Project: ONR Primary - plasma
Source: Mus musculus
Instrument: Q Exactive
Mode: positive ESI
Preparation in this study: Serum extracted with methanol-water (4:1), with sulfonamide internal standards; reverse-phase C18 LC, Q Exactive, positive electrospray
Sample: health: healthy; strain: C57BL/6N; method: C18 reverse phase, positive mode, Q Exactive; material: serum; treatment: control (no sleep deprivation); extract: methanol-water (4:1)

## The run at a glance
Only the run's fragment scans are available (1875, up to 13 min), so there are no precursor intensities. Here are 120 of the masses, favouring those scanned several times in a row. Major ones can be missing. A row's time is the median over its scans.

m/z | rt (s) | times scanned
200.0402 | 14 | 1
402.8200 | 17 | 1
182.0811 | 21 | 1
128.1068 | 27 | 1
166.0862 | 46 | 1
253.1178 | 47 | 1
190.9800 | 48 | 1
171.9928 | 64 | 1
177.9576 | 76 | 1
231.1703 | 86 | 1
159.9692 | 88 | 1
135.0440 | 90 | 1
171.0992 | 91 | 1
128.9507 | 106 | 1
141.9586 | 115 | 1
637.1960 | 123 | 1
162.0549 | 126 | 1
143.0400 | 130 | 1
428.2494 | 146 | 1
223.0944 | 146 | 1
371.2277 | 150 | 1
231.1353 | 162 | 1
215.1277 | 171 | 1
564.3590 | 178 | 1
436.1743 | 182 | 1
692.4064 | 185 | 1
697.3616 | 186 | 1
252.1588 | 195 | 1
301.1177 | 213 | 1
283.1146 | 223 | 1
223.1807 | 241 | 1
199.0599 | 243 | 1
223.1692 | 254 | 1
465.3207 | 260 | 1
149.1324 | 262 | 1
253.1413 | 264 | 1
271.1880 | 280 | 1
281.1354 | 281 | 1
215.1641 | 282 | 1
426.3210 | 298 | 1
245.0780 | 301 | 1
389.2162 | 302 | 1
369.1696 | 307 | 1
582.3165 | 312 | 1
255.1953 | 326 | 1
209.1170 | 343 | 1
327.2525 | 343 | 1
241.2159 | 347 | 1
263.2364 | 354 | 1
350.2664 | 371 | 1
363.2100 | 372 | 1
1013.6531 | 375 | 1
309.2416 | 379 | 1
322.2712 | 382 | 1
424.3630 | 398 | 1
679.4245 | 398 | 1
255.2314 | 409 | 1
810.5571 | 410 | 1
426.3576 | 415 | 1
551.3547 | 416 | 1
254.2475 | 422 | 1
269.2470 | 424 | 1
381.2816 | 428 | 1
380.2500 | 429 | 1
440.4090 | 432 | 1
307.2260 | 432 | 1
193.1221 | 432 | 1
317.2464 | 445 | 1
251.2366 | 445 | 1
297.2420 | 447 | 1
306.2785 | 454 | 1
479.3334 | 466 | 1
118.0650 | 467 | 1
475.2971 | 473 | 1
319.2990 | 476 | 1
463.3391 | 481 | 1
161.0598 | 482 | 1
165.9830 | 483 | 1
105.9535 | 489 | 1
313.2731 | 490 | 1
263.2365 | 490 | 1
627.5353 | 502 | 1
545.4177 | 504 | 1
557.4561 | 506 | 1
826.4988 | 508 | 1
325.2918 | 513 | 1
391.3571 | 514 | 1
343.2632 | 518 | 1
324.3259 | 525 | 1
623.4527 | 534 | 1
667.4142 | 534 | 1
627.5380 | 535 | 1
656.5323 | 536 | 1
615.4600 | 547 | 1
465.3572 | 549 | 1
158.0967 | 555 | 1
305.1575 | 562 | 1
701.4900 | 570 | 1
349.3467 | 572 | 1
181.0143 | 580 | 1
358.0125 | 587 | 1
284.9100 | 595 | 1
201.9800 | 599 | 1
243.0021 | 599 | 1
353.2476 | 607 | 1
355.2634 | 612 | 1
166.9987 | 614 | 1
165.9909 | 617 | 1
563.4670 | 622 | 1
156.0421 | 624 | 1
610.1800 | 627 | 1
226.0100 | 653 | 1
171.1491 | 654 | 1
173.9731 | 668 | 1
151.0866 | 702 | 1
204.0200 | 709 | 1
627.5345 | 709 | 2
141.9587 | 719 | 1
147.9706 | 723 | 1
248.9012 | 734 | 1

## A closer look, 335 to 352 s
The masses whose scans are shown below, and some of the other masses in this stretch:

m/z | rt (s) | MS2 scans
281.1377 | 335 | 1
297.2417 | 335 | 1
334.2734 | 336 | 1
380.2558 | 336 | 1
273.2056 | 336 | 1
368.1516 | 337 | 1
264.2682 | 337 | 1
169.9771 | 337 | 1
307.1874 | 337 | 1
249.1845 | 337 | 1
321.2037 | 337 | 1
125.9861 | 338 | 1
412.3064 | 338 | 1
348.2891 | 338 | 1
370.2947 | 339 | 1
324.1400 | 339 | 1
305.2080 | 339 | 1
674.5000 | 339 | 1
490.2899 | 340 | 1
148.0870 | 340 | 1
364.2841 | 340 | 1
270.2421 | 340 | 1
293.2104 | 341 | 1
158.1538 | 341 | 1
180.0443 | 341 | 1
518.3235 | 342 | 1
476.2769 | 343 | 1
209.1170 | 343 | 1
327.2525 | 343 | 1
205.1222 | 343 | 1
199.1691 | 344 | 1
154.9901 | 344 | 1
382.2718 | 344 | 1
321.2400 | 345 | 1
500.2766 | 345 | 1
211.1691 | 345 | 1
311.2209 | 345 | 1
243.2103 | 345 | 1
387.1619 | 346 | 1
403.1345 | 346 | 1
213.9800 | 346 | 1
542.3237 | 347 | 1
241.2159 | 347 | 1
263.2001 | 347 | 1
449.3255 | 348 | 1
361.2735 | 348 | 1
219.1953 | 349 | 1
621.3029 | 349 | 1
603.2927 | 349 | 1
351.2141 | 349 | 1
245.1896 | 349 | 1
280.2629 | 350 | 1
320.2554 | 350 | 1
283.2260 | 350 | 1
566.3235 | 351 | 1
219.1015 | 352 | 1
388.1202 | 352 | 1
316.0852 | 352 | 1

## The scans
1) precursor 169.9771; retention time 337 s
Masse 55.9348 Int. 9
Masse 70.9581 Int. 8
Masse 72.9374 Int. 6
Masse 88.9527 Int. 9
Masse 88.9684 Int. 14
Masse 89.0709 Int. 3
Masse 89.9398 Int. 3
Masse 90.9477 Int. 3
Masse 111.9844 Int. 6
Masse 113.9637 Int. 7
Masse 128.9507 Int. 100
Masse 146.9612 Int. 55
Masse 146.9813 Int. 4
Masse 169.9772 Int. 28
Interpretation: Reads as inorganic or metal-containing ion.

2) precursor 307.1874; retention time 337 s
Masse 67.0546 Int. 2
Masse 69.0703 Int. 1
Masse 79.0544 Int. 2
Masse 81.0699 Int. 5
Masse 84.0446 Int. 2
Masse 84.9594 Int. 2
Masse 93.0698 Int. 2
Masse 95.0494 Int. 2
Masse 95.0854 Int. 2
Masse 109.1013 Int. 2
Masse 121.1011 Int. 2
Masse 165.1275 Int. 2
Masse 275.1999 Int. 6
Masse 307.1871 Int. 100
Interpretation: Best ion formula, uncertain: C16H28NaO4+. This ion alone may not settle the call.
Annotated peaks: m/z 307.1871 C16H28NaO4+ (precursor) | m/z 165.1275 C11H17O+ (loss of C5H11NaO3) | m/z 121.1011 C9H13+ (loss of C7H15NaO4) | m/z 109.1013 C8H13+ (loss of C8H15NaO4) | m/z 95.0854 C7H11+ | m/z 95.0494 C6H7O+ | m/z 93.0698 C7H9+ | m/z 81.0699 C6H9+ | m/z 79.0544 C6H7+ | m/z 69.0703 C5H9+ | m/z 67.0546 C5H7+

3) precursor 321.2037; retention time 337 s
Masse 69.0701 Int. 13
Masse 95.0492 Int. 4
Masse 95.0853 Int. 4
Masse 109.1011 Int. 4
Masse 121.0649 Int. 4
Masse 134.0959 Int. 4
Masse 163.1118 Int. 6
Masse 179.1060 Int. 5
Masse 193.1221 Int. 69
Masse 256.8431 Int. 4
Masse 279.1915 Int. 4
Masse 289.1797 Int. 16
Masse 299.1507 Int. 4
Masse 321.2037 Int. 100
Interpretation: Best ion formula, uncertain: C17H30NaO4+. This ion alone may not settle the call.
Annotated peaks: m/z 321.2037 C17H30NaO4+ (precursor) | m/z 193.1221 C12H17O2+ | m/z 179.1060 C11H15O2+ | m/z 163.1118 C11H15O+ | m/z 121.0649 C8H9O+ | m/z 109.1011 C8H13+ | m/z 95.0853 C7H11+ | m/z 95.0492 C6H7O+ | m/z 69.0701 C5H9+

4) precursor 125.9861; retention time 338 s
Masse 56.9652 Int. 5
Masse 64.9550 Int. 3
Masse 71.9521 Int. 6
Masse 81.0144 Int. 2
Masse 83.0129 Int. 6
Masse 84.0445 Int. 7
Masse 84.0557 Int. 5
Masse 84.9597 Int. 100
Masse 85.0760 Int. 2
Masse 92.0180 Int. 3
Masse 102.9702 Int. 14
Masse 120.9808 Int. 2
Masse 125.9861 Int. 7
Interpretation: Reads as calcium adduct ion (CaC3H4NO2+).

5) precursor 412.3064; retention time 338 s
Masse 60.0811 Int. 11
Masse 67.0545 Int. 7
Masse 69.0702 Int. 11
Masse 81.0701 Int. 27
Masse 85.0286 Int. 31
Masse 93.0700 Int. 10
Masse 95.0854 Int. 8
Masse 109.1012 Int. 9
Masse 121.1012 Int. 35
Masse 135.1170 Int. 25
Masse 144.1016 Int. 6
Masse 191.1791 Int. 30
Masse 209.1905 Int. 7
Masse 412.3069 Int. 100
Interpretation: Fragments are those of a acylcarnitine. Mass fits CAR 16:2;O, C23H41NO5, as [M+H]+. Only the carbons, unsaturation and extra oxygens of the chain are known.
Annotated peaks: m/z 412.3069 C23H42NO5+ (precursor) | m/z 209.1905 C14H25O+ | m/z 191.1791 C14H23+ | m/z 144.1016 C7H14NO2+ | m/z 135.1170 C10H15+ | m/z 121.1012 C9H13+ | m/z 109.1012 C8H13+ | m/z 95.0854 C7H11+ | m/z 93.0700 C7H9+ | m/z 85.0286 C4H5O2+ | m/z 81.0701 C6H9+ | m/z 69.0702 C5H9+ | m/z 67.0545 C5H7+ | m/z 60.0811 C3H10N+

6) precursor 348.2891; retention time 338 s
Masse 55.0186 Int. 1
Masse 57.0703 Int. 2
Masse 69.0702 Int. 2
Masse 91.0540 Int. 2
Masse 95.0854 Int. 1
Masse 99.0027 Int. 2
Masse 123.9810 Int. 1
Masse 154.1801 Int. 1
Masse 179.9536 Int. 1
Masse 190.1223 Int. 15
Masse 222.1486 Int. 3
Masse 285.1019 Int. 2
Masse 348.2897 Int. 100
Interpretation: Best ion formula, uncertain: C22H38NO2+.
Annotated peaks: m/z 348.2897 C22H38NO2+ (precursor) | m/z 222.1486 C13H20NO2+ (loss of C9H18) | m/z 190.1223 C12H16NO+ (loss of C10H22O) | m/z 95.0854 C7H11+ | m/z 91.0540 C7H7+ | m/z 69.0702 C5H9+ | m/z 57.0703 C4H9+ | m/z 55.0186 C3H3O+

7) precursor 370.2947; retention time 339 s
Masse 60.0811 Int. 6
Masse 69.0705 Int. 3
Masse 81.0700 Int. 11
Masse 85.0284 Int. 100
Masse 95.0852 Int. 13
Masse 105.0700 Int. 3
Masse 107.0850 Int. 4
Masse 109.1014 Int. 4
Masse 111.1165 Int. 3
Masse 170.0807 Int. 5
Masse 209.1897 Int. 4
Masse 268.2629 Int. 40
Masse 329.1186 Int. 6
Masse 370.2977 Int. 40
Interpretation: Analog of CAR 18:2; mass difference -54.0470, -C4H6. Ion C21H40NO4+, neutral C21H39NO4. The scaffold is a hypothesis.
Annotated peaks: m/z 370.2977 C21H40NO4+ (precursor) | m/z 209.1897 C14H25O+ (loss of C7H15NO3) | m/z 111.1165 C8H15+ | m/z 109.1014 C8H13+ | m/z 107.0850 C8H11+ | m/z 95.0852 C7H11+ | m/z 85.0284 C4H5O2+ | m/z 81.0700 C6H9+ | m/z 69.0705 C5H9+ | m/z 60.0811 C3H10N+

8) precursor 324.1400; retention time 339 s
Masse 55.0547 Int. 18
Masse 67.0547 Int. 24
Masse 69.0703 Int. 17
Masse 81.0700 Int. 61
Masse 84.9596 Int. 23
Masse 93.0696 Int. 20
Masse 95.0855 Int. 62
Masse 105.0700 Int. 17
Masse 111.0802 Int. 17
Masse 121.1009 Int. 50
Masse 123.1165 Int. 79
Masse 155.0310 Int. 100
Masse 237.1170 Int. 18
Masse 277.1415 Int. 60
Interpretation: Likely formula C14H23NO6 ([M+Na]+, ion C14H23NNaO6+).
Annotated peaks: m/z 155.0310 C5H8NaO4+ (loss of C9H15NO2) | m/z 123.1165 C9H15+ | m/z 121.1009 C9H13+ | m/z 111.0802 C7H11O+ | m/z 105.0700 C8H9+ | m/z 95.0855 C7H11+ | m/z 93.0696 C7H9+ | m/z 81.0700 C6H9+ | m/z 69.0703 C5H9+ | m/z 67.0547 C5H7+ | m/z 55.0547 C4H7+

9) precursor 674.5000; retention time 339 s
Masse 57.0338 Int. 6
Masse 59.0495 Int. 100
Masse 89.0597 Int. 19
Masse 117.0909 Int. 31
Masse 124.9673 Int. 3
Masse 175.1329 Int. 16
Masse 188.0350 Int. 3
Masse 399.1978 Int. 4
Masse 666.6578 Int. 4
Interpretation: Low-mass fragments fit 117.0909 C6H13O2+, 89.0597 C4H9O2+, 59.0495 C3H7O+, 57.0338 C3H5O+. Ranked ion formulas (unconfirmed): C40H68NO7+, score 0.24. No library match.

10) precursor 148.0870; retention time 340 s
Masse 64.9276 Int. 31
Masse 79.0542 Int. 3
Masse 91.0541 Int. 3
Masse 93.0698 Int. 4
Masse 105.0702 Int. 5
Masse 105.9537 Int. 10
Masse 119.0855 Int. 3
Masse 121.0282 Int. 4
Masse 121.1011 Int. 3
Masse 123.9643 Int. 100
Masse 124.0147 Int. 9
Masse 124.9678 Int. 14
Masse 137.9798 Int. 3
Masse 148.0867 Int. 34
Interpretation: Best ion formula, uncertain: C8H10N3+. The call may need more than this one scan. Some main peaks are unassigned, so the spectrum may be mixed.

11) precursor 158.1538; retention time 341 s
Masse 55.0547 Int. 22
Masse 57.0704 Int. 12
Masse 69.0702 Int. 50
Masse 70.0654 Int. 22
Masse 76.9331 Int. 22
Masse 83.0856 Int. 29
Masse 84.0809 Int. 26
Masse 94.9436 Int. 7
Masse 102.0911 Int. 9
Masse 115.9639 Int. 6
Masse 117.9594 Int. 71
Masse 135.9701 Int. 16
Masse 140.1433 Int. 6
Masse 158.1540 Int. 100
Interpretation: Likely formula C9H19NO ([M+H]+, ion C9H20NO+).
Annotated peaks: m/z 158.1540 C9H20NO+ (precursor) | m/z 140.1433 C9H18N+ (loss of H2O) | m/z 102.0911 C5H12NO+ (loss of C4H8) | m/z 84.0809 C5H10N+ (loss of C4H10O) | m/z 83.0856 C6H11+ (loss of C3H9NO) | m/z 70.0654 C4H8N+ (loss of C5H12O) | m/z 69.0702 C5H9+ (loss of C4H11NO) | m/z 57.0704 C4H9+ (loss of C5H11NO) | m/z 55.0547 C4H7+ (loss of C5H13NO)

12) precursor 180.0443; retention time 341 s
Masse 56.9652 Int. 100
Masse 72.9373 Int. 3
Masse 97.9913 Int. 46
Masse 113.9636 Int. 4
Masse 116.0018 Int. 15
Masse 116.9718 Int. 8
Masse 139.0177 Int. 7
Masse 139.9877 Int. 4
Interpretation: Reads as calcium adduct ion (CaC6H10N3O+).

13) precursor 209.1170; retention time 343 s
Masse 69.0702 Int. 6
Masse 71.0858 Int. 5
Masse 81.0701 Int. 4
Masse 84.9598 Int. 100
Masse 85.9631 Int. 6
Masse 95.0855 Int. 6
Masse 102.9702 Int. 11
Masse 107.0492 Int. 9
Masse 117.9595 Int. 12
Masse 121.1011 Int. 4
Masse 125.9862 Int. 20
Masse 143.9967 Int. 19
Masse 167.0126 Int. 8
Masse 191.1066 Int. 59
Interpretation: Best ion formula, uncertain: C12H17O3+. Some main peaks are unassigned, so the spectrum may be mixed.

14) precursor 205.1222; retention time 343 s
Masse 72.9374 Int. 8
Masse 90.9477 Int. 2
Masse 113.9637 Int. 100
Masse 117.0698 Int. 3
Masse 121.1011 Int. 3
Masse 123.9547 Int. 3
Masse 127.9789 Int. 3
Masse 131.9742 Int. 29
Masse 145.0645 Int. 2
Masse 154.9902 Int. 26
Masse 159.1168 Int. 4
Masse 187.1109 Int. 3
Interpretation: Reads as inorganic or metal-containing ion.

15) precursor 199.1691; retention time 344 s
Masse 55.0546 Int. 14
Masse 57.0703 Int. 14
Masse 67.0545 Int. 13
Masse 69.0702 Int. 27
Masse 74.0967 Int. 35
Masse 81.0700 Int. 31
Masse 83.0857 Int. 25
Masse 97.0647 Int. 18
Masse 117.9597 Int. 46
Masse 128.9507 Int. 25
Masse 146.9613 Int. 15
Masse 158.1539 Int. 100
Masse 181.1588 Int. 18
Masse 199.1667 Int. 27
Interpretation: Losses from the precursor: H2O to 181.1588. Low-mass fragments fit 158.1539 C9H20NO+, 97.0647 C6H9O+, 83.0857 C6H11+, 81.0700 C6H9+, 69.0702 C5H9+, 67.0545 C5H7+, 57.0703 C4H9+, 55.0546 C4H7+. Formula: undetermined. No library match.

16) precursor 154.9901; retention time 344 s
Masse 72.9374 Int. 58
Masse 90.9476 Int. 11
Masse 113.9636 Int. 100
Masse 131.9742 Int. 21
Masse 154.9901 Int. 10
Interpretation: Reads as inorganic or metal-containing ion.

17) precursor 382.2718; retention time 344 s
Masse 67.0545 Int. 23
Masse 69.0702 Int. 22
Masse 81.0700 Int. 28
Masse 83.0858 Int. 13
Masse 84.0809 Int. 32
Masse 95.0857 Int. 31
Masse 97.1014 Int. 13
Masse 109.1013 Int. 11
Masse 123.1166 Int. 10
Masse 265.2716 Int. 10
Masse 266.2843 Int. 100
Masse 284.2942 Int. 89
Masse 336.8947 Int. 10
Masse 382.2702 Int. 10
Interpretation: Probably SPBP 18:0;O2, C18H40NO5P, as [M+H]+.
Annotated peaks: m/z 382.2702 C18H41NO5P+ (precursor) | m/z 284.2942 C18H38NO+ (loss of H3PO4) | m/z 123.1166 C9H15+ | m/z 109.1013 C8H13+ | m/z 97.1014 C7H13+ | m/z 95.0857 C7H11+ | m/z 84.0809 C5H10N+ | m/z 83.0858 C6H11+ | m/z 81.0700 C6H9+ | m/z 69.0702 C5H9+ | m/z 67.0545 C5H7+

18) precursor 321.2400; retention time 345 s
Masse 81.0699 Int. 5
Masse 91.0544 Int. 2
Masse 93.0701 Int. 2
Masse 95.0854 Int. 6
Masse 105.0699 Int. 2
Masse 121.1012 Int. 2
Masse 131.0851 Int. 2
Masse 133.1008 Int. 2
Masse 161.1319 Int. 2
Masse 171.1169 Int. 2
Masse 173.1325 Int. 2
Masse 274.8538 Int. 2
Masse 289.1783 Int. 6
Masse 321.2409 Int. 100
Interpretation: Best ion formula, uncertain: C18H34NaO3+.
Annotated peaks: m/z 321.2409 C18H34NaO3+ (precursor) | m/z 173.1325 C13H17+ | m/z 161.1319 C12H17+ | m/z 133.1008 C10H13+ | m/z 131.0851 C10H11+ | m/z 121.1012 C9H13+ | m/z 105.0699 C8H9+ | m/z 95.0854 C7H11+ | m/z 93.0701 C7H9+ | m/z 91.0544 C7H7+ | m/z 81.0699 C6H9+

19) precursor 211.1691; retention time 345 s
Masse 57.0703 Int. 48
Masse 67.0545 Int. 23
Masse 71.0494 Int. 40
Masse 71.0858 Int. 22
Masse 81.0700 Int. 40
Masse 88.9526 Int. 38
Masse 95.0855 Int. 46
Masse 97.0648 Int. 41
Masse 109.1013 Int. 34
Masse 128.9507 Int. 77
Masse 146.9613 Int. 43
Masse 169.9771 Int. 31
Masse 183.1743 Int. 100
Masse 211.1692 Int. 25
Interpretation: Best ion formula, uncertain: C13H23O2+.
Annotated peaks: m/z 211.1692 C13H23O2+ (precursor) | m/z 183.1743 C12H23O+ (loss of CO) | m/z 109.1013 C8H13+ (loss of C5H10O2) | m/z 97.0648 C6H9O+ (loss of C7H14O) | m/z 95.0855 C7H11+ (loss of C6H12O2) | m/z 81.0700 C6H9+ (loss of C7H14O2) | m/z 71.0858 C5H11+ (loss of C8H12O2) | m/z 71.0494 C4H7O+ (loss of C9H16O) | m/z 67.0545 C5H7+ (loss of C8H16O2) | m/z 57.0703 C4H9+ (loss of C9H14O2)

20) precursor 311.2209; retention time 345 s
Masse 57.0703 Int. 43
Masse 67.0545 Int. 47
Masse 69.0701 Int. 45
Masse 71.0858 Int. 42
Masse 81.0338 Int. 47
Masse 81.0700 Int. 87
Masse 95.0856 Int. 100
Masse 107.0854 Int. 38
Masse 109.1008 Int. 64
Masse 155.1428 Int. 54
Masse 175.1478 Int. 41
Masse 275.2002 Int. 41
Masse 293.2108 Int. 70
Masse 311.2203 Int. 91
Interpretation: Losses from the precursor: H2O to 293.2108, 2 H2O to 275.2002. Low-mass fragments fit 155.1428 C10H19O+, 109.1008 C8H13+, 107.0854 C8H11+, 95.0856 C7H11+, 81.0700 C6H9+, 81.0338 C5H5O+, 71.0858 C5H11+, 69.0701 C5H9+, 67.0545 C5H7+, 57.0703 C4H9+. Formula: undetermined. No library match.

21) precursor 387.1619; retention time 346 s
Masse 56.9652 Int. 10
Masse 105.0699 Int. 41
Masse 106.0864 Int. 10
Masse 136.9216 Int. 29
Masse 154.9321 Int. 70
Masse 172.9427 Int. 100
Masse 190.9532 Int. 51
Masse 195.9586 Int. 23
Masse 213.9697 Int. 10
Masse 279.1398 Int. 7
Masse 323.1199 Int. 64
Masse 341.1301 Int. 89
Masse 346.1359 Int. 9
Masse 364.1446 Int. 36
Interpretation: Low-mass fragments fit 106.0864 C4H12NO2+, 105.0699 C8H9+. Formula: undetermined. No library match.

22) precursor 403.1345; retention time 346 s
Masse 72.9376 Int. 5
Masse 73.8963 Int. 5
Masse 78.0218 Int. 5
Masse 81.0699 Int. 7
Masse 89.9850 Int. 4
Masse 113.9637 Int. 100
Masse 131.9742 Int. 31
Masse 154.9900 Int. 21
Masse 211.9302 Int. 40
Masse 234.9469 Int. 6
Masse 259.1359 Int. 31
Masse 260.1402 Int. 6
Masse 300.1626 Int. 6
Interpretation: Reads as iron adduct ion (FeC16H31N2O4S+).

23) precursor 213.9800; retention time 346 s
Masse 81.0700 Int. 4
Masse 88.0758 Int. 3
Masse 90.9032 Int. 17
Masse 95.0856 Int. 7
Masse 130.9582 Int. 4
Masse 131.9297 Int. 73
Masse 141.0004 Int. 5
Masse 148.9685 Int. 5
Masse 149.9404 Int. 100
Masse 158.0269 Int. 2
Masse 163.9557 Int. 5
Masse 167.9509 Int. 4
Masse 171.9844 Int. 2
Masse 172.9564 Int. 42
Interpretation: Reads as inorganic or metal-containing ion.

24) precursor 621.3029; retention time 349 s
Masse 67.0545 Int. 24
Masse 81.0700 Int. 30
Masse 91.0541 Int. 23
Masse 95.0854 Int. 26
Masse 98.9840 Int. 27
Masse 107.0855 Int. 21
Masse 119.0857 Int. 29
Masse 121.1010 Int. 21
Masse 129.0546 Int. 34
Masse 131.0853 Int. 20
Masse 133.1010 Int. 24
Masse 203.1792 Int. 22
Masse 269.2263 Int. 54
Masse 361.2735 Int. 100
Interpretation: Tentatively the lipid LPI 20:4 (C29H49O12P, [M+H]+).
Annotated peaks: m/z 361.2735 C23H37O3+ | m/z 269.2263 C20H29+ | m/z 203.1792 C15H23+ | m/z 133.1010 C10H13+ | m/z 131.0853 C10H11+ | m/z 129.0546 C6H9O3+ | m/z 121.1010 C9H13+ | m/z 119.0857 C9H11+ | m/z 107.0855 C8H11+ | m/z 98.9840 H4O4P+ | m/z 95.0854 C7H11+ | m/z 91.0541 C7H7+ | m/z 81.0700 C6H9+ | m/z 67.0545 C5H7+

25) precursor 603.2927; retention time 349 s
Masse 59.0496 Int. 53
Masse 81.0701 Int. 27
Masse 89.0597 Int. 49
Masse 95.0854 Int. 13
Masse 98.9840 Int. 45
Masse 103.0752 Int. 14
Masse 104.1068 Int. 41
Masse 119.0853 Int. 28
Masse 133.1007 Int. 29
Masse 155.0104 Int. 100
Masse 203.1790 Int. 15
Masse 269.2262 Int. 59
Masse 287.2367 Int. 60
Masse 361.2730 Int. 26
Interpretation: Comes out with scan 24, and the two masses fit one molecule, C29H49O12P, as [M+H]+ there and [M+H-H2O]+ here. So this ion is probably C29H48O11P+.
Annotated peaks: m/z 361.2730 C23H37O3+ | m/z 287.2367 C20H31O+ | m/z 269.2262 C20H29+ | m/z 203.1790 C15H23+ | m/z 155.0104 C3H8O5P+ | m/z 133.1007 C10H13+ | m/z 119.0853 C9H11+ | m/z 103.0752 C5H11O2+ | m/z 98.9840 H4O4P+ | m/z 95.0854 C7H11+ | m/z 89.0597 C4H9O2+ | m/z 81.0701 C6H9+ | m/z 59.0496 C3H7O+

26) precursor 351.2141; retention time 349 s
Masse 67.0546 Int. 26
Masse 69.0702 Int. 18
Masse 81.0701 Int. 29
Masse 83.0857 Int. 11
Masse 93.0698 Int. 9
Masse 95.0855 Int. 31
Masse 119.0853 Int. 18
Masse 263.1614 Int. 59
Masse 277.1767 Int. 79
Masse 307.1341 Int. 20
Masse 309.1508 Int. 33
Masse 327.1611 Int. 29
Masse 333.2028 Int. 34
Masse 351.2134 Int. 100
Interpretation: Best ion formula, uncertain: C18H32NaO5+. This scan alone may not settle the call.
Annotated peaks: m/z 351.2134 C18H32NaO5+ (precursor) | m/z 333.2028 C18H30NaO4+ (loss of H2O) | m/z 277.1767 C15H26NaO3+ (loss of C3H6O2) | m/z 263.1614 C14H24NaO3+ (loss of C4H8O2) | m/z 119.0853 C9H11+ | m/z 95.0855 C7H11+ | m/z 93.0698 C7H9+ | m/z 83.0857 C6H11+ | m/z 81.0701 C6H9+ | m/z 69.0702 C5H9+ | m/z 67.0546 C5H7+

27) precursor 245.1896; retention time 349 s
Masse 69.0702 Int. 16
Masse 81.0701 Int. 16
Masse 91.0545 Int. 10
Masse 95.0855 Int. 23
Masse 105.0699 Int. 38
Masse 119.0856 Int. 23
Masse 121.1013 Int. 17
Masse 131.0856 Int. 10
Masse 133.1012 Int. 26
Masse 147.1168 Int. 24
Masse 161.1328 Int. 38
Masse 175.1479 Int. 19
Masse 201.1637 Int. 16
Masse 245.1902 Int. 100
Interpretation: Composition C17H25O+; not identified further.
Annotated peaks: m/z 245.1902 C17H25O+ (precursor) | m/z 201.1637 C15H21+ (loss of C2H4O) | m/z 175.1479 C13H19+ (loss of C4H6O) | m/z 161.1328 C12H17+ (loss of C5H8O) | m/z 147.1168 C11H15+ (loss of C6H10O) | m/z 133.1012 C10H13+ (loss of C7H12O) | m/z 131.0856 C10H11+ (loss of C7H14O) | m/z 121.1013 C9H13+ (loss of C8H12O) | m/z 119.0856 C9H11+ (loss of C8H14O) | m/z 105.0699 C8H9+ (loss of C9H16O) | m/z 95.0855 C7H11+ (loss of C10H14O) | m/z 91.0545 C7H7+ (loss of C10H18O) | m/z 81.0701 C6H9+ (loss of C11H16O) | m/z 69.0702 C5H9+ (loss of C12H16O)

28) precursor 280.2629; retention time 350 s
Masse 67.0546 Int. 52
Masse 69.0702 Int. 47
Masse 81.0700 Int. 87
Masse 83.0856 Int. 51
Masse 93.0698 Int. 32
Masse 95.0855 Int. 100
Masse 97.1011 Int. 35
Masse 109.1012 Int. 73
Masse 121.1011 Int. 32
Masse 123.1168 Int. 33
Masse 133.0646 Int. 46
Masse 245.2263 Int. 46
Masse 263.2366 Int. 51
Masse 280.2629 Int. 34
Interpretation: Composition C18H34NO+; not identified further. Likely class: Fatty Acyls.
Annotated peaks: m/z 280.2629 C18H34NO+ (precursor) | m/z 263.2366 C18H31O+ (loss of NH3) | m/z 245.2263 C18H29+ (loss of H2O + NH3) | m/z 123.1168 C9H15+ (loss of C9H19NO) | m/z 121.1011 C9H13+ (loss of C9H21NO) | m/z 109.1012 C8H13+ (loss of C10H21NO) | m/z 97.1011 C7H13+ (loss of C11H21NO) | m/z 95.0855 C7H11+ (loss of C11H23NO) | m/z 93.0698 C7H9+ (loss of C11H25NO) | m/z 83.0856 C6H11+ (loss of C12H23NO) | m/z 81.0700 C6H9+ (loss of C12H25NO) | m/z 69.0702 C5H9+ | m/z 67.0546 C5H7+

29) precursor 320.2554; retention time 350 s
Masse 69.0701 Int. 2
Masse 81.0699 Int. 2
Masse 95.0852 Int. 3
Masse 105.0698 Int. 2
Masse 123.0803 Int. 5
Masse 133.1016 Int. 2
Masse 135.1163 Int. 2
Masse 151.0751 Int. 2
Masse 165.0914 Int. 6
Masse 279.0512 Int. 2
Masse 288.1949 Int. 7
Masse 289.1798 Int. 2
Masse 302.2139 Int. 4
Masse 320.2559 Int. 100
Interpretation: Low-mass fragments fit 105.0698 C8H9+, 95.0852 C7H11+, 81.0699 C6H9+, 69.0701 C5H9+. Formula: undetermined. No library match.

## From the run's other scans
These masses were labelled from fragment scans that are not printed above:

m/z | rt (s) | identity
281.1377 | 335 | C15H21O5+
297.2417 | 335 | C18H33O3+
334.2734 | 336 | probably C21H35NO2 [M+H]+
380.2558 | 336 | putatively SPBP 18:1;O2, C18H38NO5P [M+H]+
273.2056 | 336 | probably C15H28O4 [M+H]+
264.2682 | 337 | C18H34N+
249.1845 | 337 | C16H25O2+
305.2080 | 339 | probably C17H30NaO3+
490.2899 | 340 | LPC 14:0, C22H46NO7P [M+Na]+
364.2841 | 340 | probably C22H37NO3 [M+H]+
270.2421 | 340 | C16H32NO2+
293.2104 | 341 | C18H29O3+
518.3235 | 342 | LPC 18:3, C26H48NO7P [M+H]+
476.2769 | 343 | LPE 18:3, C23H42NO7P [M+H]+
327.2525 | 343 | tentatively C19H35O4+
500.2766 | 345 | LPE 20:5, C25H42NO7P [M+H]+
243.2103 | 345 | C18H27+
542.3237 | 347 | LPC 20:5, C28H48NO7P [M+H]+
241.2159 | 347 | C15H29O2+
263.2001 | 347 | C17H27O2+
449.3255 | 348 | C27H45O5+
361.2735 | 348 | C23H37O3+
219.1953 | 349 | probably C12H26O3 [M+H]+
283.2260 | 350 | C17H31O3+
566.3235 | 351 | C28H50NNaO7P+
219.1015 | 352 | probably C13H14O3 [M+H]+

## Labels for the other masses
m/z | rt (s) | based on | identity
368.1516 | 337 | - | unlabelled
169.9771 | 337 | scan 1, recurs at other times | probably an inorganic or metal-containing ion (perhaps background, or a peak's tail)
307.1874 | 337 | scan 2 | tentatively C16H28NaO4+
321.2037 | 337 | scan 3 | tentatively C17H30NaO4+
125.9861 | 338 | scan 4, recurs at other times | probably a calcium adduct ion (perhaps background, or a peak's tail)
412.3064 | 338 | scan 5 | CAR 16:2;O, C23H41NO5 [M+H]+
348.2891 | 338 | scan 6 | tentatively C22H38NO2+
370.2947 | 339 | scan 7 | C21H40NO4+
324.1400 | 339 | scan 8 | probably C14H23NO6 [M+Na]+
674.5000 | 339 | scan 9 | unlabelled
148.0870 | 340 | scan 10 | tentatively C8H10N3+ (the spectrum may be mixed)
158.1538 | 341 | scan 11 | probably C9H19NO [M+H]+
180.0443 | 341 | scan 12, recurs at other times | probably a calcium adduct ion (perhaps background, or a peak's tail)
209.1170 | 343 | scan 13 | tentatively C12H17O3+ (the spectrum may be mixed)
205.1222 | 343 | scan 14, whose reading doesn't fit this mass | unlabelled
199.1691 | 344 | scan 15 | unlabelled
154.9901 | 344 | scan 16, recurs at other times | probably an inorganic or metal-containing ion (perhaps background, or a peak's tail)
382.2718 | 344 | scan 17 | likely SPBP 18:0;O2, C18H40NO5P [M+H]+
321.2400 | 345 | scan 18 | tentatively C18H34NaO3+
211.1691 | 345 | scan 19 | tentatively C13H23O2+
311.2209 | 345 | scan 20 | unlabelled
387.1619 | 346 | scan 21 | unlabelled
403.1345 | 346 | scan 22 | probably an iron adduct ion
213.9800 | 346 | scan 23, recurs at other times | probably an inorganic or metal-containing ion (perhaps background, or a peak's tail)
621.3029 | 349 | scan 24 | tentatively LPI 20:4, C29H49O12P [M+H]+
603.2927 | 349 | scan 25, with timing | probably [M+H-H2O]+ of the molecule that gives 621.3029 (tentatively LPI 20:4)
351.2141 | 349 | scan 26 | tentatively C18H32NaO5+
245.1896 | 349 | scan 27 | C17H25O+
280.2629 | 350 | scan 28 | C18H34NO+
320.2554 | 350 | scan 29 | unlabelled
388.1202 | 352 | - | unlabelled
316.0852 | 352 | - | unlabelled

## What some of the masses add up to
- At 349 s, 2 masses probably come from one molecule, tentatively LPI 20:4 (C29H49O12P): 621.3029 [M+H]+ and 603.2927 [M+H-H2O]+.